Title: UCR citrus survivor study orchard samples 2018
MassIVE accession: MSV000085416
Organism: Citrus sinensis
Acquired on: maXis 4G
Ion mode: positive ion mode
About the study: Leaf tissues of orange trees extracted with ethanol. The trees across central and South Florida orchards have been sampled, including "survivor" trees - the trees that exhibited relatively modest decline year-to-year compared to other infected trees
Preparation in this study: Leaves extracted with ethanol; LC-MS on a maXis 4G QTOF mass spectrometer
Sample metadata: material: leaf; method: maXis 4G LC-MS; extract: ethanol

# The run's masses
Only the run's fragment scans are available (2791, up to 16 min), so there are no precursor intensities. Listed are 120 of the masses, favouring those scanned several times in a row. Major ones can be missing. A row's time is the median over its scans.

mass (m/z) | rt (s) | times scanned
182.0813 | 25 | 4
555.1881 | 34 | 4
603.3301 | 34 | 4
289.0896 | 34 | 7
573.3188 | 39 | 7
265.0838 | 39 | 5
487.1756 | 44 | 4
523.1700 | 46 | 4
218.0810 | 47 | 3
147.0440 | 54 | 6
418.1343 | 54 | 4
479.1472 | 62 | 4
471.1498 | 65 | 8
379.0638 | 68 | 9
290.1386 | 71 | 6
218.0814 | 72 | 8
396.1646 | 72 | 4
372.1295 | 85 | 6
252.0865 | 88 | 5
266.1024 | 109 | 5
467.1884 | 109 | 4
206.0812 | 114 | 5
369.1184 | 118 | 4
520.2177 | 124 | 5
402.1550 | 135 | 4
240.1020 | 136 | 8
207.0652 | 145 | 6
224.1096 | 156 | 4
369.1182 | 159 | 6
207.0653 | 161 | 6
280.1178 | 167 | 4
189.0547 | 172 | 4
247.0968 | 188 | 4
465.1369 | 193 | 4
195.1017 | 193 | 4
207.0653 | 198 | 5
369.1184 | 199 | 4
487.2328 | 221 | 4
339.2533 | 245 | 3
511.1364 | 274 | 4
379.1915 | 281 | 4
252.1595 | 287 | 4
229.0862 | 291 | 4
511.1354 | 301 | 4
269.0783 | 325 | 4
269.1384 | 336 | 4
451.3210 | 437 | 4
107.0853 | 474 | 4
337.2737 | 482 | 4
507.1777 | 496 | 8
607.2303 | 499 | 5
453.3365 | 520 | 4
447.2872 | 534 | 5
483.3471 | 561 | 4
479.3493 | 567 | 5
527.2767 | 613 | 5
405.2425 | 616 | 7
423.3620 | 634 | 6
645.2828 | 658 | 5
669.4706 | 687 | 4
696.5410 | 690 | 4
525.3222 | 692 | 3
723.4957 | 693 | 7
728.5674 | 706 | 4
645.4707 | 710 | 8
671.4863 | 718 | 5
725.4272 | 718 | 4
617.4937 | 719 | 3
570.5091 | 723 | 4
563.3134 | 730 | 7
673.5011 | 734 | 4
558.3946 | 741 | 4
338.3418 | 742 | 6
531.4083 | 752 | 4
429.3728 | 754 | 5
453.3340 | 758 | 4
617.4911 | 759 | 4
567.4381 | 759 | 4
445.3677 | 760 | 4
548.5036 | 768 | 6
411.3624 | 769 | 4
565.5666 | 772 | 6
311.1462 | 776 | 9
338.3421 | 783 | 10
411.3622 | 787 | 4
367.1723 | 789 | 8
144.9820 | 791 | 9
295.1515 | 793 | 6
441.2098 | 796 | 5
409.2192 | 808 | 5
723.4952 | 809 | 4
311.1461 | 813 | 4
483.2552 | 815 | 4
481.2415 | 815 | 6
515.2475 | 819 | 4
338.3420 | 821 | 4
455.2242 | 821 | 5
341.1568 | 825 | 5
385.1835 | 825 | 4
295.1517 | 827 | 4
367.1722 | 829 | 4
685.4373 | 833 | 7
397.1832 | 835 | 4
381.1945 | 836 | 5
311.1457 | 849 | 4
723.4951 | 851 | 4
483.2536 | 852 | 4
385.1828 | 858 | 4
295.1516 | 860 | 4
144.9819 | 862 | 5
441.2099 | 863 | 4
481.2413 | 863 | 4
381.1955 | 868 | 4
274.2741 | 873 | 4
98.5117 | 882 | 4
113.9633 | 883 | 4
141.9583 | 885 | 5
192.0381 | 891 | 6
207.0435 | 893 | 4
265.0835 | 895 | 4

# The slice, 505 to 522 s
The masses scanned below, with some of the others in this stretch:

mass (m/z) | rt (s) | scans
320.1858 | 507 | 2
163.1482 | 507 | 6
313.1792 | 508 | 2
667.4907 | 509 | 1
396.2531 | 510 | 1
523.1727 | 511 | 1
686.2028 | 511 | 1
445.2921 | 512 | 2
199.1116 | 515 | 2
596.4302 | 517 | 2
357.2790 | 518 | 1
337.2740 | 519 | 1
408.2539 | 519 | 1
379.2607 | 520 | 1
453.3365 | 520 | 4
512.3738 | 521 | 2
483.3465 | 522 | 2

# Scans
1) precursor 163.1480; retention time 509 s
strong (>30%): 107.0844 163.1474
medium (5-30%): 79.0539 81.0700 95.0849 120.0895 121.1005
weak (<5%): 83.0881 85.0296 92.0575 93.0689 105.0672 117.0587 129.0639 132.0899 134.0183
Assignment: Composition C12H19+; not identified further. This scan alone may not settle the call. Confidence 0.98.
Peak assignments:
- 79.0539 C6H7+
- 81.0700 C6H9+
- 95.0849 C7H11+
- 107.0844 C8H11+
- 121.1005 C9H13+
- 163.1474 precursor

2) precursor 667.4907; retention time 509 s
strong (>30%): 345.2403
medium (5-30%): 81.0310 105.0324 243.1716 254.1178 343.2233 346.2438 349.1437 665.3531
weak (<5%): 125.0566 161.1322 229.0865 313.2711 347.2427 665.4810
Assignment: Ion formula probably C40H68NaO6+. Confidence 0.57.
Peak assignments:
- 81.0310 C3H6NaO+
- 105.0324 C7H5O+
- 125.0566 C5H10NaO2+
- 243.1716 C15H24NaO+
- 343.2233 C20H32NaO3+

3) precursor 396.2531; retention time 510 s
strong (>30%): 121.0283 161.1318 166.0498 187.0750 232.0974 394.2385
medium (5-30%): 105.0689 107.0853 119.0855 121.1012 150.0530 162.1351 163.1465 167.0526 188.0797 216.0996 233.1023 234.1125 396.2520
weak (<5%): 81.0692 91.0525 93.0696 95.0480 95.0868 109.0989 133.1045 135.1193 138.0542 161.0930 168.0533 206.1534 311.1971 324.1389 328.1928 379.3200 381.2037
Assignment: Ion formula probably C25H34NO3+. Confidence 0.89.
Peak assignments:
- 81.0692 C6H9+
- 105.0689 C8H9+
- 107.0853 C8H11+
- 119.0855 C9H11+
- 121.0283 C7H5O2+
- 121.1012 C9H13+
- 161.1318 C12H17+
- 166.0498 C8H8NO3+
- 187.0750 C12H11O2+
- 232.0974 C13H14NO3+
- 234.1125 C13H16NO3+
- 396.2520 precursor

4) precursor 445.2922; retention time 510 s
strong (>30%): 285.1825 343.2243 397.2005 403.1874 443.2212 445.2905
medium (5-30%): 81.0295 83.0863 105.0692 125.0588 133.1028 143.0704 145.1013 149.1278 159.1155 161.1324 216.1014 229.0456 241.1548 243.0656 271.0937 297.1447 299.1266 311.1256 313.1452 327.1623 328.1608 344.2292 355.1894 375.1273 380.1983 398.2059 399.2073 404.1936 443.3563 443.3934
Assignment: Composition C25H42NaO5+; not identified further. This scan alone may not settle the call.

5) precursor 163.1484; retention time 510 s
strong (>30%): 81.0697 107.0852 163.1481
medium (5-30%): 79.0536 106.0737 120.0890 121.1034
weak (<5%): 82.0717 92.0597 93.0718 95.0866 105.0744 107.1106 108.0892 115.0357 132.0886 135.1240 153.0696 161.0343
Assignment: Composition C12H19+; not identified further. This scan alone may not settle the call. Confidence 0.98.
Peak assignments:
- 79.0536 C6H7+
- 81.0697 C6H9+
- 107.0852 C8H11+
- 163.1481 precursor

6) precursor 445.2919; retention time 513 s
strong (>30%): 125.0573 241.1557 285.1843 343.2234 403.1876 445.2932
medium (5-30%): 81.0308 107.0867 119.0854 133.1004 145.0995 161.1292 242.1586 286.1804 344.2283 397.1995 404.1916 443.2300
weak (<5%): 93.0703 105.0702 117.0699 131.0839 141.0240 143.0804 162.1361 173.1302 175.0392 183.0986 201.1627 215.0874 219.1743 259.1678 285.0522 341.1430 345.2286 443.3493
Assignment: C25H42NaO5+; most likely C25H42O5 as [M+Na]+. No structure assigned. Confidence 0.92.
Peak assignments:
- 81.0308 C3H6NaO+
- 119.0854 C9H11+
- 125.0573 C5H10NaO2+
- 133.1004 C10H13+
- 183.0986 C8H16NaO3+
- 201.1627 C15H21+
- 241.1557 C15H22NaO+
- 343.2234 C20H32NaO3+
- 445.2932 precursor

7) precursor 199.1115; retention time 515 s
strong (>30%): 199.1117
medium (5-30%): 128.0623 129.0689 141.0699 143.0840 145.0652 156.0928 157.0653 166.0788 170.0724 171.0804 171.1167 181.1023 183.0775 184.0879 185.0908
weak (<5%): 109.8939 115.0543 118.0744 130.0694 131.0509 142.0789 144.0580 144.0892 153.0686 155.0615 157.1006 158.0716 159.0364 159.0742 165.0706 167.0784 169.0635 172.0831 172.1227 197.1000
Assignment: Composition C14H15O+; not identified further. Confidence 1.00.
Peak assignments:
- 115.0543 C9H7+
- 128.0623 C10H8+•
- 129.0689 C10H9+
- 141.0699 C11H9+
- 145.0652 C10H9O+
- 153.0686 C12H9+
- 156.0928 C12H12+•
- 157.0653 C11H9O+
- 157.1006 C12H13+
- 170.0724 C12H10O+•
- 171.0804 C12H11O+
- 171.1167 C13H15+
- 184.0879 C13H12O+•
- 199.1117 precursor

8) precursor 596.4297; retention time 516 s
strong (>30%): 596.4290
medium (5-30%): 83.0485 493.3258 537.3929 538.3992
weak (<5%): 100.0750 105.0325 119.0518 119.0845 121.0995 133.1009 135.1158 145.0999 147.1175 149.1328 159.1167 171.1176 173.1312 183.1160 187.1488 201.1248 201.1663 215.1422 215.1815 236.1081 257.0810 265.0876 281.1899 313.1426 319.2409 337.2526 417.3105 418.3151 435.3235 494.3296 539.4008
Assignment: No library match. No formula scored well. Fragments with one fitting formula: 159.1167 C12H15+, 149.1328 C11H17+, 133.1009 C10H13+.

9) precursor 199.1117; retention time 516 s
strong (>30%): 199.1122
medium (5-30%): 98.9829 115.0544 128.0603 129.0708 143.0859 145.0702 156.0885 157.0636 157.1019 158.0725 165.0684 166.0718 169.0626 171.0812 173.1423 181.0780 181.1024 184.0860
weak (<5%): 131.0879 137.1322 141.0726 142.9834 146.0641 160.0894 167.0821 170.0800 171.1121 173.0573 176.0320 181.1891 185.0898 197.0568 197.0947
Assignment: Composition C14H15O+; not identified further.

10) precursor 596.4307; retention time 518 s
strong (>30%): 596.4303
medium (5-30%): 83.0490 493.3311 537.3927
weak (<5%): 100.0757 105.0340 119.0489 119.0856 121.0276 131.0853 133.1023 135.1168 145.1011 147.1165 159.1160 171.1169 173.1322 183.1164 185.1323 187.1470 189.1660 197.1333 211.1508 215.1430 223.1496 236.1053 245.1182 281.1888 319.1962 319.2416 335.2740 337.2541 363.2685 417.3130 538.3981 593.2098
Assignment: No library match. No formula scored well. Fragments with one fitting formula: 173.1322 C13H17+, 171.1169 C13H15+, 159.1160 C12H15+, 147.1165 C11H15+, 145.1011 C11H13+, 135.1168 C10H15+, 131.0853 C10H11+, 119.0856 C9H11+, 100.0757 C5H10NO+, 83.0490 C5H7O+.

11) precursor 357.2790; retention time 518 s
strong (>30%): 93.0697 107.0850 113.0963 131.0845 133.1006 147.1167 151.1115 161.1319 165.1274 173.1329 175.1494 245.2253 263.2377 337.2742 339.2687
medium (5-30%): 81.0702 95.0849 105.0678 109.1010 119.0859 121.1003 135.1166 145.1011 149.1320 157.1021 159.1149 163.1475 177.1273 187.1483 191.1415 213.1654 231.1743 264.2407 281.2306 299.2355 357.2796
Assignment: Composition C24H37O2+; not identified further. Confidence 1.00.
Peak assignments:
- 81.0702 C6H9+
- 93.0697 C7H9+
- 95.0849 C7H11+
- 107.0850 C8H11+
- 109.1010 C8H13+
- 113.0963 C7H13O+
- 119.0859 C9H11+
- 121.1003 C9H13+
- 131.0845 C10H11+
- 133.1006 C10H13+
- 135.1166 C10H15+
- 145.1011 C11H13+
- 147.1167 C11H15+
- 149.1320 C11H17+
- 151.1115 C10H15O+
- 161.1319 C12H17+
- 163.1475 C12H19+
- 165.1274 C11H17O+
- 173.1329 C13H17+
- 177.1273 C12H17O+
- 187.1483 C14H19+
- 231.1743 C16H23O+
- 245.2253 C18H29+
- 299.2355 C21H31O+
- 339.2687 C24H35O+
- 357.2796 precursor

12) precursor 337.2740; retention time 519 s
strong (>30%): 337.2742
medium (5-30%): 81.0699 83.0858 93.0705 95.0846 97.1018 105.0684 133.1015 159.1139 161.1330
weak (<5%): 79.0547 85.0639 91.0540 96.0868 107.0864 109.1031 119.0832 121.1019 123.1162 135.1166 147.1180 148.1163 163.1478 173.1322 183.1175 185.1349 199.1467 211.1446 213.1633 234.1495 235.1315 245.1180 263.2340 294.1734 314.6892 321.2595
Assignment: C21H37O3+; most likely C21H38O4 as [M+H-H2O]+. No structure assigned. Confidence 0.82.
Peak assignments:
- 79.0547 C6H7+
- 81.0699 C6H9+
- 83.0858 C6H11+
- 85.0639 C5H9O+
- 91.0540 C7H7+
- 93.0705 C7H9+
- 95.0846 C7H11+
- 97.1018 C7H13+
- 121.1019 C9H13+
- 123.1162 C9H15+
- 133.1015 C10H13+
- 135.1166 C10H15+
- 161.1330 C12H17+
- 163.1478 C12H19+
- 173.1322 C13H17+
- 337.2742 precursor

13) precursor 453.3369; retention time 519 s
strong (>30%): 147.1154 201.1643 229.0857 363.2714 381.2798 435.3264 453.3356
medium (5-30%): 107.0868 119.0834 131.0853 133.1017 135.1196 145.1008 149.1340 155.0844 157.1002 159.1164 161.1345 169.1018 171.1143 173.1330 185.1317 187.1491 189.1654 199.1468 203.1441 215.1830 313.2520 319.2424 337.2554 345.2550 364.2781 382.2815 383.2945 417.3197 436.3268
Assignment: Composition C30H45O3+; not identified further. This scan alone may not settle the call. Confidence 0.96.
Peak assignments:
- 131.0853 C10H11+
- 133.1017 C10H13+
- 145.1008 C11H13+
- 155.0844 C12H11+
- 157.1002 C12H13+
- 159.1164 C12H15+
- 169.1018 C13H13+
- 173.1330 C13H17+
- 185.1317 C14H17+
- 201.1643 C15H21+
- 229.0857 C14H13O3+
- 313.2520 C22H33O+
- 319.2424 C24H31+
- 381.2798 C26H37O2+
- 383.2945 C26H39O2+
- 435.3264 C30H43O2+
- 453.3356 precursor

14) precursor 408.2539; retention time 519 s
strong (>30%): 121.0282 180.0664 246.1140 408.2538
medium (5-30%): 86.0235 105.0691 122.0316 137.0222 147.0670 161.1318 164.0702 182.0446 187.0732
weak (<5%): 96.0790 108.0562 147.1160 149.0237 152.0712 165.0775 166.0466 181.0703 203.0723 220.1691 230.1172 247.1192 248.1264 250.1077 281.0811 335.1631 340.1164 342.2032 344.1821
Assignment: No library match. No formula scored well. Fragments with one fitting formula: 161.1318 C12H17+, 105.0691 C8H9+, 86.0235 C3H4NO2+.

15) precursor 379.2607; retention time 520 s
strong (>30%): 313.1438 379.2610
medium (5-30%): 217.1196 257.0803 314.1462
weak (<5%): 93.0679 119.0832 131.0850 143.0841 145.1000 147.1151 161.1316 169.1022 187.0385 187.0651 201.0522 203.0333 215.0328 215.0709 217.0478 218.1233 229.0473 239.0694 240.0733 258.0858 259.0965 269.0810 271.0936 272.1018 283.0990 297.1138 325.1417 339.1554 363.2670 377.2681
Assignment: Composition C24H36NaO2+; not identified further. This ion alone may not settle the call.

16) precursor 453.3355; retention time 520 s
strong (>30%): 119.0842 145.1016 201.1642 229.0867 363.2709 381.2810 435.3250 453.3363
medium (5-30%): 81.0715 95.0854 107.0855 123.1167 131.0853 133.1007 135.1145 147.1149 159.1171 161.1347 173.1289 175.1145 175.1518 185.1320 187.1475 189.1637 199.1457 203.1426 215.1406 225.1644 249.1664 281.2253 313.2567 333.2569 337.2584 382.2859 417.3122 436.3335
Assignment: Composition C30H45O3+; not identified further. This scan alone may not settle the call.

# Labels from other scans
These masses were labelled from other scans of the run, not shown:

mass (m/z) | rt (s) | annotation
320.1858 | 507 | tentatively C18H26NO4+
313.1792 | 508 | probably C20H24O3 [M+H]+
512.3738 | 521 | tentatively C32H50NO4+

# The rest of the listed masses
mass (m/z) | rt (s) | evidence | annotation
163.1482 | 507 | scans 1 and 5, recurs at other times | probably C12H19+ (perhaps background, or a peak's tail)
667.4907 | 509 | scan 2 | tentatively C40H68NaO6+
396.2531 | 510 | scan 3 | tentatively C25H34NO3+
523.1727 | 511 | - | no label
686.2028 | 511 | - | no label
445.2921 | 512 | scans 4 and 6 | probably C25H42O5 [M+Na]+
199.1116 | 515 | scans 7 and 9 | C14H15O+
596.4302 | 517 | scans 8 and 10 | no label
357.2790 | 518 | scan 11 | C24H37O2+
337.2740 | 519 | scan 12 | probably C21H38O4 [M+H-H2O]+
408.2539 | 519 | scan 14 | no label
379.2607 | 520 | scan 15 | probably C24H36NaO2+
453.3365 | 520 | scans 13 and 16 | probably C30H45O3+
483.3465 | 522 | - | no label